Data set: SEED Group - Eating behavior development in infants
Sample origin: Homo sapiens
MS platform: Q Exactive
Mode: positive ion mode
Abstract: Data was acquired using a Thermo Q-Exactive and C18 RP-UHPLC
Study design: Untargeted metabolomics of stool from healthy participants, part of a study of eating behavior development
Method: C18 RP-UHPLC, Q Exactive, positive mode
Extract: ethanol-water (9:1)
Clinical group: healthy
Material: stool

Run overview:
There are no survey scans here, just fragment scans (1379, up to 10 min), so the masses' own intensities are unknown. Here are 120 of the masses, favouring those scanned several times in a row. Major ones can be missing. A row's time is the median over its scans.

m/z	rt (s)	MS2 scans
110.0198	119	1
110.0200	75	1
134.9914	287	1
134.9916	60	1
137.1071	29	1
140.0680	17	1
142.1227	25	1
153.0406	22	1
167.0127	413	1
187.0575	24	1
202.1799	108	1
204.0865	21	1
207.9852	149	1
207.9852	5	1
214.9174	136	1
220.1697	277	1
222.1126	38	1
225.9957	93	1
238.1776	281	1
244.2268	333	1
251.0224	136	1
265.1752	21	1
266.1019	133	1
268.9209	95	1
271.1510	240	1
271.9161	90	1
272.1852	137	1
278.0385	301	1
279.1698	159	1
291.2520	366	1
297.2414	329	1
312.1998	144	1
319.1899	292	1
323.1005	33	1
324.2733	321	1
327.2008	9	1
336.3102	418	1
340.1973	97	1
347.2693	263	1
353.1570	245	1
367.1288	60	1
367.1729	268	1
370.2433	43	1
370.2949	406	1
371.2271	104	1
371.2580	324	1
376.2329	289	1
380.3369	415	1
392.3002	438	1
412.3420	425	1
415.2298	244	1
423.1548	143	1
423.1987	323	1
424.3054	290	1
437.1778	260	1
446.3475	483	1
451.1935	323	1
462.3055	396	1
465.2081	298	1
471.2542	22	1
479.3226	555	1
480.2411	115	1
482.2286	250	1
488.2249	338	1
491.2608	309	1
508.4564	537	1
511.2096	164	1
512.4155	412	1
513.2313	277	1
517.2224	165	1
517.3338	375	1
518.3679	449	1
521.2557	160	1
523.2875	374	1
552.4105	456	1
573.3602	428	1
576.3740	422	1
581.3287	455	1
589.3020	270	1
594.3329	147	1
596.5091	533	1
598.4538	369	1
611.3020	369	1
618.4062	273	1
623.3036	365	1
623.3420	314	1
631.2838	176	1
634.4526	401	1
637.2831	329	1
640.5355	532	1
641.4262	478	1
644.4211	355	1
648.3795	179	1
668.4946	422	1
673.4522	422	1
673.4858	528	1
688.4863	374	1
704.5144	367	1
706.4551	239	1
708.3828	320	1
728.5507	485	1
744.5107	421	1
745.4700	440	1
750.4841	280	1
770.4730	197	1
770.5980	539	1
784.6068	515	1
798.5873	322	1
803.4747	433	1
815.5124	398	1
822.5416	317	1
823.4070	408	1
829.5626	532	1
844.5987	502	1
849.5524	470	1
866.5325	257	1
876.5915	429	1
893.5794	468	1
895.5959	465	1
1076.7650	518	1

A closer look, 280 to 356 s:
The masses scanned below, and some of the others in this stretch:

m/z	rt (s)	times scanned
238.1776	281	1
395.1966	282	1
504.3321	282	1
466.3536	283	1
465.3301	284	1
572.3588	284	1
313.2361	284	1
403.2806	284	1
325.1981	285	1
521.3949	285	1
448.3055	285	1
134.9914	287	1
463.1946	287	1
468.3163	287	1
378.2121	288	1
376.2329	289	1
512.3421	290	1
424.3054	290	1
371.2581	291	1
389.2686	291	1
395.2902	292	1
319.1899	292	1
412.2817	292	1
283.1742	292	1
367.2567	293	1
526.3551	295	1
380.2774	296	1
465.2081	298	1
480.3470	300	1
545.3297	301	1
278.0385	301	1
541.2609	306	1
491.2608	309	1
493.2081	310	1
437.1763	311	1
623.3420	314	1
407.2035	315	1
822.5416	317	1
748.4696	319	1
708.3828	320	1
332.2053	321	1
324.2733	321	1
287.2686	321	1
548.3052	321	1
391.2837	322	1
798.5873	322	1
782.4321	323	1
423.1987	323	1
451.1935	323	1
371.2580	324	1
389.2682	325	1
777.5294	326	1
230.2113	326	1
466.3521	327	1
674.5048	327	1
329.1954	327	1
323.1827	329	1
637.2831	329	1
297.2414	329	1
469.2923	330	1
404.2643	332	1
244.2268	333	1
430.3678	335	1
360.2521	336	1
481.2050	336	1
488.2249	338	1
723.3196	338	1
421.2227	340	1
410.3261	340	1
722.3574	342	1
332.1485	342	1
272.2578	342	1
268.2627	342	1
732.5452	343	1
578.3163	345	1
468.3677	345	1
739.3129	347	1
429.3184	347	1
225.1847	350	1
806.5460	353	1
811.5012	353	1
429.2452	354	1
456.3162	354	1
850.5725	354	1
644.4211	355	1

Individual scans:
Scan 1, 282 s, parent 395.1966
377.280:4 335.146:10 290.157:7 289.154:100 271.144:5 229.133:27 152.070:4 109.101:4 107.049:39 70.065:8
C23H27N2O4+; most likely C23H26N2O4 as [M+H]+. No structure assigned.
Assigned peaks:
70.065 C4H8N+
107.049 C7H7O+
109.101 C8H13+
152.070 C8H10NO2+
229.133 C14H17N2O+
271.144 C16H19N2O2+
289.154 C16H21N2O3+

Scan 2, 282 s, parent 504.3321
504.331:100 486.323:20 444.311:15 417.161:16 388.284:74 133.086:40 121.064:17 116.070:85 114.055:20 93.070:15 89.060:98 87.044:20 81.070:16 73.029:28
Ion formula C29H46NO6+; adduct and structure open.
Assigned peaks:
73.029 C3H5O2+
81.070 C6H9+
87.044 C4H7O2+
93.070 C7H9+
114.055 C5H8NO2+
116.070 C5H10NO2+
121.064 C8H9O+
388.284 C24H38NO3+
444.311 C27H42NO4+ (C2H4O2 lost)
486.323 C29H44NO5+ (H2O lost)
504.331 C29H46NO6+ precursor

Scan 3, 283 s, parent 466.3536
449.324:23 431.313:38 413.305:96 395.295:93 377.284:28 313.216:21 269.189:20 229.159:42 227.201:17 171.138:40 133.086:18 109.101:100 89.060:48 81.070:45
C27H48NO5+; most likely C27H44O5 as [M+NH4]+. No structure assigned. Likely class: Steroids and steroid derivatives.
Candidates for C27H44O5 [M+NH4]+, with the chance of each:
0.15 2-Deoxyecdysone, CC(C(O)CCC(C)(C)O)C1CCC2(O)C3=CC(=O)C4CC(O)CCC4(C)C3CCC12C
0.09 CC(C)CC1(O)CC(C)C2C1C(=O)C1C3C(O)C(O)C4CC(O)CCC4(C)C3CCC12C
0.05 22-Deoxyecdysone, CC(CCCC(C)(C)O)C1CCC2(O)C3=CC(=O)C4CC(O)C(O)CC4(C)C3CCC12C
0.71 other
Assigned peaks:
81.070 C6H9+
109.101 C8H13+
171.138 C10H19O2+
227.201 C14H27O2+
229.159 C16H21O+
377.284 C27H37O+
395.295 C27H39O2+
413.305 C27H41O3+ (2 H2O + NH3 lost)

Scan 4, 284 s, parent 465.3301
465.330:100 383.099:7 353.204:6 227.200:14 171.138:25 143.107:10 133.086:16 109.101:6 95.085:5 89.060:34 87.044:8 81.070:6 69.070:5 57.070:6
Tentative composition C26H45N2O5+. This scan alone may not settle the call.
Candidates for C26H41NO5 [M+NH4]+, with the chance of each:
0.21 7-oxo-glycolithocholate, CC(CCC(=O)NCC(=O)O)C1CCC2C3C(=O)CC4CC(O)CCC4(C)C3CCC12C
0.79 other
Assigned peaks:
57.070 C4H9+
69.070 C5H9+
81.070 C6H9+
87.044 C4H7O2+
95.085 C7H11+
109.101 C8H13+
143.107 C8H15O2+
171.138 C10H19O2+
227.200 C14H27O2+
465.330 C26H45N2O5+ precursor

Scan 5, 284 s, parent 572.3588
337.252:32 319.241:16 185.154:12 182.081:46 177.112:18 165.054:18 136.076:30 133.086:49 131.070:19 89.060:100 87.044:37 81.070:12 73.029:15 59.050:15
Likely Tyr-CA, CC(CCC(=O)NC(Cc1ccc(O)cc1)C(=O)O)C1CCC2C3C(O)CC4CC(O)CCC4(C)C3CC(O)C12C or a close isomer (C33H49NO7, [M+H]+). Likely class: Steroids and steroid derivatives.
Candidates for C33H49NO7 [M+H]+, with the chance of each:
0.14 Tyr-CA, CC(CCC(=O)NC(Cc1ccc(O)cc1)C(=O)O)C1CCC2C3C(O)CC4CC(O)CCC4(C)C3CC(O)C12C
0.86 other
Assigned peaks:
59.050 C3H7O+
73.029 C3H5O2+
81.070 C6H9+
87.044 C4H7O2+
131.070 C6H11O3+
136.076 C8H10NO+
165.054 C9H9O3+
182.081 C9H12NO3+
185.154 C11H21O2+
319.241 C24H31+
337.252 C24H33O+

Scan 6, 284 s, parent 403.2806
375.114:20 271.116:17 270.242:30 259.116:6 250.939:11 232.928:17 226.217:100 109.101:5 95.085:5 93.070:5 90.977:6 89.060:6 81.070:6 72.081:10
Tentative composition C20H39N2O6+.
Candidates for C20H38N2O6 [M+H]+, with the chance of each:
0.48 CCCCCCCCCCCC(=O)NCCN(CCOCC(=O)O)CC(=O)O
0.52 other
Assigned peaks:
72.081 C4H10N+
81.070 C6H9+
89.060 C4H9O2+
93.070 C7H9+
95.085 C7H11+
109.101 C8H13+
226.217 C14H28NO+
270.242 C16H32NO2+

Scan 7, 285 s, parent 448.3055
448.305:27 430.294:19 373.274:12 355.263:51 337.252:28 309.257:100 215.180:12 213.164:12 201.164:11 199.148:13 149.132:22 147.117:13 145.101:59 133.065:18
Ion formula C26H42NO5+; adduct and structure open. Likely class: Steroids and steroid derivatives.
Assigned peaks:
133.065 C9H9O+
145.101 C11H13+
147.117 C11H15+
149.132 C11H17+
199.148 C15H19+
201.164 C15H21+
213.164 C16H21+
215.180 C16H23+
309.257 C23H33+
337.252 C24H33O+
355.263 C24H35O2+ (C2H7NO3 lost)
373.274 C24H37O3+ (C2H5NO2 lost)
430.294 C26H40NO4+ (H2O lost)
448.305 C26H42NO5+ precursor

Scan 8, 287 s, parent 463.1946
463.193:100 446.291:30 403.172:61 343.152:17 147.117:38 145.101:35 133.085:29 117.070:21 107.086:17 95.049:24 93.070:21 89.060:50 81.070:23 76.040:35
C22H32NaO9+; most likely C22H32O9 as [M+Na]+. No structure assigned.
Assigned peaks:
81.070 C6H9+
89.060 C4H9O2+
93.070 C7H9+
95.049 C6H7O+
107.086 C8H11+
117.070 C9H9+
145.101 C11H13+
147.117 C11H15+
343.152 C18H24NaO5+
403.172 C20H28NaO7+ (C2H4O2 lost)
463.193 C22H32NaO9+ precursor

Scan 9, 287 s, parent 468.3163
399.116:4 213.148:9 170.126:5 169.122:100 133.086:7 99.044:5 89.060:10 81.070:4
C22H46NO9+; most likely C22H42O9 as [M+NH4]+. No structure assigned.
Assigned peaks:
81.070 C6H9+
89.060 C4H9O2+
99.044 C5H7O2+
169.122 C10H17O2+
213.148 C12H21O3+

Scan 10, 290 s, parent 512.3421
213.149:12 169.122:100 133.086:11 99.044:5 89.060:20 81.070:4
C24H50NO10+; most likely C24H46O10 as [M+NH4]+. No structure assigned.
Assigned peaks:
81.070 C6H9+
89.060 C4H9O2+
99.044 C5H7O2+
169.122 C10H17O2+
213.149 C12H21O3+

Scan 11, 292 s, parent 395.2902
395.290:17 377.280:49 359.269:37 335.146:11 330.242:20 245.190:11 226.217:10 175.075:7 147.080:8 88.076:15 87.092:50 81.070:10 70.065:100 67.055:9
C22H39N2O4+; most likely C22H38N2O4 as [M+H]+. No structure assigned.
Assigned peaks:
67.055 C5H7+
70.065 C4H8N+
81.070 C6H9+
87.092 C4H11N2+
88.076 C4H10NO+
147.080 C10H11O+
175.075 C11H11O2+
226.217 C14H28NO+
245.190 C17H25O+
330.242 C21H32NO2+
359.269 C22H35N2O2+ (2 H2O lost)
377.280 C22H37N2O3+ (H2O lost)
395.290 C22H39N2O4+ precursor

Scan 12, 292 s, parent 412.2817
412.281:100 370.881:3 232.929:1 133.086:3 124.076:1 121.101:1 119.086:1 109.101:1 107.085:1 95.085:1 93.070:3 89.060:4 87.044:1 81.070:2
Ion formula C24H39NNaO3+; adduct and structure open. Another ion of the same compound would help confirm this.
Assigned peaks:
81.070 C6H9+
87.044 C4H7O2+
93.070 C7H9+
95.085 C7H11+
107.085 C8H11+
109.101 C8H13+
119.086 C9H11+
121.101 C9H13+
124.076 C7H10NO+
412.281 C24H39NNaO3+ precursor

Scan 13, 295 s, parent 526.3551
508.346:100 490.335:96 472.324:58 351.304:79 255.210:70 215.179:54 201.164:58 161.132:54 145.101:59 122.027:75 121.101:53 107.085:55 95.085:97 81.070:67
Ion formula C29H52NO5S+; adduct and structure open. Likely class: Steroids and steroid derivatives.
Assigned peaks:
81.070 C6H9+
95.085 C7H11+
107.085 C8H11+
121.101 C9H13+
122.027 C3H8NO2S+
145.101 C11H13+
161.132 C12H17+
201.164 C15H21+
215.179 C16H23+
255.210 C19H27+
351.304 C26H39+
472.324 C29H46NO2S+ (3 H2O lost)
490.335 C29H48NO3S+ (2 H2O lost)
508.346 C29H50NO4S+ (H2O lost)

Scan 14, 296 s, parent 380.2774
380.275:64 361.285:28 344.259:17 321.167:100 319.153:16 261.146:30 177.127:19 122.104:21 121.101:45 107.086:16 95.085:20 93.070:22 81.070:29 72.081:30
Small ions: 121.101 C9H13+, 107.086 C8H11+, 95.085 C7H11+, 93.070 C7H9+, 81.070 C6H9+, 72.081 C4H10N+.

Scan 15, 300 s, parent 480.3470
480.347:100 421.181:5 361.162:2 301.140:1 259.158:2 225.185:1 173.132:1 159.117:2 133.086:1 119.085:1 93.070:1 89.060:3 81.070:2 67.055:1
Tentative composition C31H46NO3+. This scan alone may not settle the call.
Assigned peaks:
67.055 C5H7+
81.070 C6H9+
93.070 C7H9+
119.085 C9H11+
159.117 C12H15+
173.132 C13H17+
225.185 C14H25O2+
480.347 C31H46NO3+ precursor

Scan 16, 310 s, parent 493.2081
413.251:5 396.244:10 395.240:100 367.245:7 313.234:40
Tentative composition C20H38NaO10S+.
Assigned peaks:
313.234 C16H34NaO4+
367.245 C19H36NaO5+
395.240 C20H36NaO6+ (H2O4S lost)
413.251 C20H38NaO7+ (SO3 lost)

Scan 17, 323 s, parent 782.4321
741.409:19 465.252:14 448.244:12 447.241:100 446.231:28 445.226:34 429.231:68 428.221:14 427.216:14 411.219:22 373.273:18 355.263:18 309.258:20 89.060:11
Small ions: 89.060 C4H9O2+.

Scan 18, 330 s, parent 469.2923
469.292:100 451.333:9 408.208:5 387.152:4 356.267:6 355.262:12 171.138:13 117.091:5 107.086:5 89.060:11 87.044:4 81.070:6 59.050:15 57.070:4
Tentative composition C27H42NaO5+.
Assigned peaks:
57.070 C4H9+
59.050 C3H7O+
81.070 C6H9+
87.044 C4H7O2+
107.086 C8H11+
117.091 C6H13O2+
171.138 C10H19O2+
355.262 C24H35O2+
469.292 C27H42NaO5+ precursor

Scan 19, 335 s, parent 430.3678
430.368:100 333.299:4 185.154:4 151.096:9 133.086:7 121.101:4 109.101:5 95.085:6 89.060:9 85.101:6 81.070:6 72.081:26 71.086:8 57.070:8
Tentative composition C28H48NO2+.
Assigned peaks:
57.070 C4H9+
71.086 C5H11+
72.081 C4H10N+
81.070 C6H9+
85.101 C6H13+
95.085 C7H11+
109.101 C8H13+
121.101 C9H13+
185.154 C11H21O2+
430.368 C28H48NO2+ precursor

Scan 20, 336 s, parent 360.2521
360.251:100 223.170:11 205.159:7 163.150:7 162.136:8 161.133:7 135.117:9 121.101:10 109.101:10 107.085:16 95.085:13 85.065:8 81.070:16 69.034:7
Small ions: 161.133 C12H17+, 135.117 C10H15+, 121.101 C9H13+, 109.101 C8H13+, 107.085 C8H11+, 95.085 C7H11+, 85.065 C5H9O+, 81.070 C6H9+, 69.034 C4H5O+. Ranked ion formulas (unconfirmed): C22H34NO3+ 0.17.

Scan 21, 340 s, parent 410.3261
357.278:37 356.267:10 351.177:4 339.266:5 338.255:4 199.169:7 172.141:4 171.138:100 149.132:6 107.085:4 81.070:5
Likely ChenoDeoxyCholic acid, CC(CCC(=O)O)C1CCC2C3C(O)CC4CC(O)CCC4(C)C3CCC12C or a close isomer (C24H40O4, [M+NH4]+). Likely class: Steroids and steroid derivatives.
Assigned peaks:
81.070 C6H9+
107.085 C8H11+
149.132 C11H17+
171.138 C10H19O2+
199.169 C12H23O2+
357.278 C24H37O2+ (2 H2O + NH3 lost)

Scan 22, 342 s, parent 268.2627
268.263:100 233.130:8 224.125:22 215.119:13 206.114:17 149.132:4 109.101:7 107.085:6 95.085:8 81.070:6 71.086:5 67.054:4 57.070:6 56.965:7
Tentative composition C17H34NO+. May be an in-source fragment.

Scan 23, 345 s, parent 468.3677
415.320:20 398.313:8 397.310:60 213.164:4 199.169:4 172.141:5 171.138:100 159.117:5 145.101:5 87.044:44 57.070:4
Likely trihydroxycholestanoic acid, CC(CCCC(C)C1CCC2C3C(O)CC4CC(O)CCC4(C)C3CC(O)C12C)C(=O)O or a close isomer (C27H46O5, [M+NH4]+).
Candidates for C27H46O5 [M+NH4]+, with the chance of each:
0.11 trihydroxycholestanoic acid, CC(CCCC(C)C1CCC2C3C(O)CC4CC(O)CCC4(C)C3CC(O)C12C)C(=O)O
0.04 CCCC1C(O)C2C(CC(O)C3(C)C(C(C)CCC(=O)O)CCC23)C2(C)CCC(O)CC12
0.03 CCC1C(O)C2C(CC(O)C3(C)C(C(C)CC(C)C(=O)O)CCC23)C2(C)CCC(O)CC12
0.82 other
Assigned peaks:
57.070 C4H9+
87.044 C4H7O2+
145.101 C11H13+
159.117 C12H15+
171.138 C10H19O2+
199.169 C12H23O2+
213.164 C16H21+
397.310 C27H41O2+
415.320 C27H43O3+ (2 H2O + NH3 lost)

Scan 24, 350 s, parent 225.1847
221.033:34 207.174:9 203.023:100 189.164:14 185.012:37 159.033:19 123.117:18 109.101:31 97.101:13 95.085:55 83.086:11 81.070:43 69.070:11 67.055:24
Ion formula C14H25O2+; adduct and structure open.
Assigned peaks:
67.055 C5H7+
69.070 C5H9+
81.070 C6H9+
83.086 C6H11+
95.085 C7H11+
97.101 C7H13+
109.101 C8H13+
123.117 C9H15+
189.164 C14H21+ (2 H2O lost)
207.174 C14H23O+ (H2O lost)

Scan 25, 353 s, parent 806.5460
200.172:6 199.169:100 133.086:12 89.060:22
[M+NH4]+ of C38H76O16, probably CCCCCCCCCC(=O)OCCOCCOCCOCCOCCOCCOCCOCCOCCOCCOCCOCCOCCOCCO. Likely class: Fatty Acyls.
Candidates for C38H76O16 [M+NH4]+, with the chance of each:
0.73 CCCCCCCCCC(=O)OCCOCCOCCOCCOCCOCCOCCOCCOCCOCCOCCOCCOCCOCCO
0.27 other
Assigned peaks:
89.060 C4H9O2+ from *CCOCCO
199.169 C12H23O2+ from *CCOC(=O)CCCCCCCCC

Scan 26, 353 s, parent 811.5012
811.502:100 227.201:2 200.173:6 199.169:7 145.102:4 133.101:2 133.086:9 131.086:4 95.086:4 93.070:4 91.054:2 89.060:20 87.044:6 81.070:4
Elutes with scan 25, and together they fit one molecule, C38H76O16, as [M+NH4]+ there and [M+Na]+ here. [M+Na]+ of C38H76O16; best candidate, uncertain: CCCCCCCCCC(=O)OCCOCCOCCOCCOCCOCCOCCOCCOCCOCCOCCOCCOCCOCCO. Likely class: Fatty Acyls. Another ion of the same compound would help confirm this.
Assigned peaks:
81.070 C6H9+
87.044 C4H7O2+
89.060 C4H9O2+
91.054 C7H7+
93.070 C7H9+
95.086 C7H11+
131.086 C10H11+
145.102 C11H13+
199.169 C12H23O2+
227.201 C14H27O2+
811.502 C38H76NaO16+ precursor

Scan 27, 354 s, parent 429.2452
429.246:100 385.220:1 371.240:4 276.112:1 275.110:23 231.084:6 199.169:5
[M+Na]+ of C20H38O8, probably CCCCCCCCCC(=O)OCCOCCOCCOCCOCC(=O)O.
Candidates for C20H38O8 [M+Na]+, with the chance of each:
0.73 CCCCCCCCCC(=O)OCCOCCOCCOCCOCC(=O)O
0.27 other
Assigned peaks:
199.169 C12H23O2+ from *CCOC(=O)CCCCCCCCC
231.084 C8H16NaO6+
275.110 C10H20NaO7+
371.240 C18H36NaO6+ (C2H2O2 lost)
385.220 C18H34NaO7+ (C2H4O lost)
429.246 C20H38NaO8+ precursor

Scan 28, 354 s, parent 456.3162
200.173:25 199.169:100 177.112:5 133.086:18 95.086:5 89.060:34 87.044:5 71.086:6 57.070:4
Small ions: 89.060 C4H9O2+, 87.044 C4H7O2+, 71.086 C5H11+. Possible markers: 89.060 (polyethylene glycol unit). Ranked ion formulas (unconfirmed): C21H46NO9+ 0.49.

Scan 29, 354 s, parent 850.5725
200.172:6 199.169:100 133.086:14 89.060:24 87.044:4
[M+NH4]+ of C40H80O17; best candidate, uncertain: CCCCCCCCCC(=O)OCCOCCOCCOCCOCCOCCOCCOCCOCCOCCOCCOCCOCCOCCOCCO. Likely class: Fatty Acyls.
Candidates for C40H80O17 [M+NH4]+, with the chance of each:
0.68 CCCCCCCCCC(=O)OCCOCCOCCOCCOCCOCCOCCOCCOCCOCCOCCOCCOCCOCCOCCO
0.32 other
Assigned peaks:
87.044 C4H7O2+
89.060 C4H9O2+
199.169 C12H23O2+

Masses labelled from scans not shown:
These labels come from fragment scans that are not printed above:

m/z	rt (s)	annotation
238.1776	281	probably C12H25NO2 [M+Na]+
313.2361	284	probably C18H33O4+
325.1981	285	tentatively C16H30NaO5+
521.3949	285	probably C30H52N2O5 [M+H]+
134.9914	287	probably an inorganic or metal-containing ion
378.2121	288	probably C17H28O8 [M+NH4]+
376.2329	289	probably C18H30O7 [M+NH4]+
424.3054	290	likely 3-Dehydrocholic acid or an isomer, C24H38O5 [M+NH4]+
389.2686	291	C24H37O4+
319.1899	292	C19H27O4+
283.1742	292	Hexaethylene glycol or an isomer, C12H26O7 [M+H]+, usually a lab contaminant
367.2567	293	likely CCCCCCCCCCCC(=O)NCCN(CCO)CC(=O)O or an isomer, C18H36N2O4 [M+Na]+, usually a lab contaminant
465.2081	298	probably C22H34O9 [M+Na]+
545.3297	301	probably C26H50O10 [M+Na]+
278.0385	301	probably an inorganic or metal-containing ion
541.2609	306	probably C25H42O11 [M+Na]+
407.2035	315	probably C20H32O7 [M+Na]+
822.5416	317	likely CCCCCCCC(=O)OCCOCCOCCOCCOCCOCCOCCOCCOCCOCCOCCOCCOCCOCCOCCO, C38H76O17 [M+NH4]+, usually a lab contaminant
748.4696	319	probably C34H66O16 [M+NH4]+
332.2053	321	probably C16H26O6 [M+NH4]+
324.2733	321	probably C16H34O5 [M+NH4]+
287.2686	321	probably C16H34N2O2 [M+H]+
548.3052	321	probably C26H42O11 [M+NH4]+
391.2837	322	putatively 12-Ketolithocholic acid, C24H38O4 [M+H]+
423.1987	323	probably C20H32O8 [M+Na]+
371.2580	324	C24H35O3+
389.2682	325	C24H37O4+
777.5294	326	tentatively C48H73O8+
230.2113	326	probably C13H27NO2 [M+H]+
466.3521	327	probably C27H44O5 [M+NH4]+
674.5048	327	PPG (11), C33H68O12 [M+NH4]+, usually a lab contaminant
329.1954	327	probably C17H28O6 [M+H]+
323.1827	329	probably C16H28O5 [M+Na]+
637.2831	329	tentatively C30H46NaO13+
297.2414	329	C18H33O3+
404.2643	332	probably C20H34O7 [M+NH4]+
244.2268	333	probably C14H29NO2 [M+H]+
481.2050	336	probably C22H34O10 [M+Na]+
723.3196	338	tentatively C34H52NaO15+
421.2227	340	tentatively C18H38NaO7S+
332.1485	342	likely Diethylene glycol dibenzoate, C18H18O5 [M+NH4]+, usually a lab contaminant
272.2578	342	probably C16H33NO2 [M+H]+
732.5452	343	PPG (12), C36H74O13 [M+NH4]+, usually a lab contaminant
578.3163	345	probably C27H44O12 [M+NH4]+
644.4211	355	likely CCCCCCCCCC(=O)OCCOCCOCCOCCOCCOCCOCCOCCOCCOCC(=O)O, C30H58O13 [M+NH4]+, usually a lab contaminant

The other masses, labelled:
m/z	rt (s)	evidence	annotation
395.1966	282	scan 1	probably C23H26N2O4 [M+H]+
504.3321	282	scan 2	C29H46NO6+
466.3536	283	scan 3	probably C27H44O5 [M+NH4]+
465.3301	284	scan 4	tentatively C26H45N2O5+
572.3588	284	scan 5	likely Tyr-CA or an isomer, C33H49NO7 [M+H]+
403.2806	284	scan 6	tentatively C20H39N2O6+
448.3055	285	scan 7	C26H42NO5+
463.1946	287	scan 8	probably C22H32O9 [M+Na]+
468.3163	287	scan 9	probably C22H42O9 [M+NH4]+
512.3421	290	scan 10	probably C24H46O10 [M+NH4]+
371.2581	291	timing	probably [M+H-2H2O]+ of the molecule that gives 424.3054 (likely 3-Dehydrocholic acid or an isomer)
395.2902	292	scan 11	probably C22H38N2O4 [M+H]+
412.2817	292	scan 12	probably C24H39NNaO3+
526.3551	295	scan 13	C29H52NO5S+
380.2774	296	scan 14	no label
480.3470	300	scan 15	tentatively C31H46NO3+
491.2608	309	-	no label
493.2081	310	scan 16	tentatively C20H38NaO10S+
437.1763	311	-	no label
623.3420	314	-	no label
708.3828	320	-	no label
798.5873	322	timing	probably [2M+NH4]+ of the molecule that gives 391.2837 (putatively 12-Ketolithocholic acid)
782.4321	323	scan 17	no label
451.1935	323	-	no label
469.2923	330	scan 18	tentatively C27H42NaO5+
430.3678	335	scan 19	tentatively C28H48NO2+
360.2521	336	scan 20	no label
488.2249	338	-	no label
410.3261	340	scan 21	likely ChenoDeoxyCholic acid or an isomer, C24H40O4 [M+NH4]+
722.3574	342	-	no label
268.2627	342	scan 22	tentatively C17H34NO+
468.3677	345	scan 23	likely trihydroxycholestanoic acid or an isomer, C27H46O5 [M+NH4]+
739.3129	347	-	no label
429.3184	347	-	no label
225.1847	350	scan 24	C14H25O2+
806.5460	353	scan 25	likely CCCCCCCCCC(=O)OCCOCCOCCOCCOCCOCCOCCOCCOCCOCCOCCOCCOCCOCCO, C38H76O16 [M+NH4]+, usually a lab contaminant
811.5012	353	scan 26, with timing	probably [M+Na]+ of the molecule that gives 806.5460 (C38H76O16), usually a lab contaminant
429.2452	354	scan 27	likely CCCCCCCCCC(=O)OCCOCCOCCOCCOCC(=O)O, C20H38O8 [M+Na]+, usually a lab contaminant
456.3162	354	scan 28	no label
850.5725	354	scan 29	tentatively CCCCCCCCCC(=O)OCCOCCOCCOCCOCCOCCOCCOCCOCCOCCOCCOCCOCCOCCOCCO, C40H80O17 [M+NH4]+, usually a lab contaminant

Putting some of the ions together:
- At 290 s, 2 masses probably come from one molecule, likely 3-Dehydrocholic acid or an isomer (C24H38O5): 424.3054 [M+NH4]+ and 371.2581 [M+H-2H2O]+.
- At 322 s, 2 masses probably come from one molecule, putatively 12-Ketolithocholic acid (C24H38O4): 391.2837 [M+H]+ and 798.5873 [2M+NH4]+.
- At 353 s, 2 masses probably come from one molecule, likely CCCCCCCCCC(=O)OCCOCCOCCOCCOCCOCCOCCOCCOCCOCCOCCOCCOCCOCCO (C38H76O16), usually a lab contaminant: 806.5460 [M+NH4]+ and 811.5012 [M+Na]+.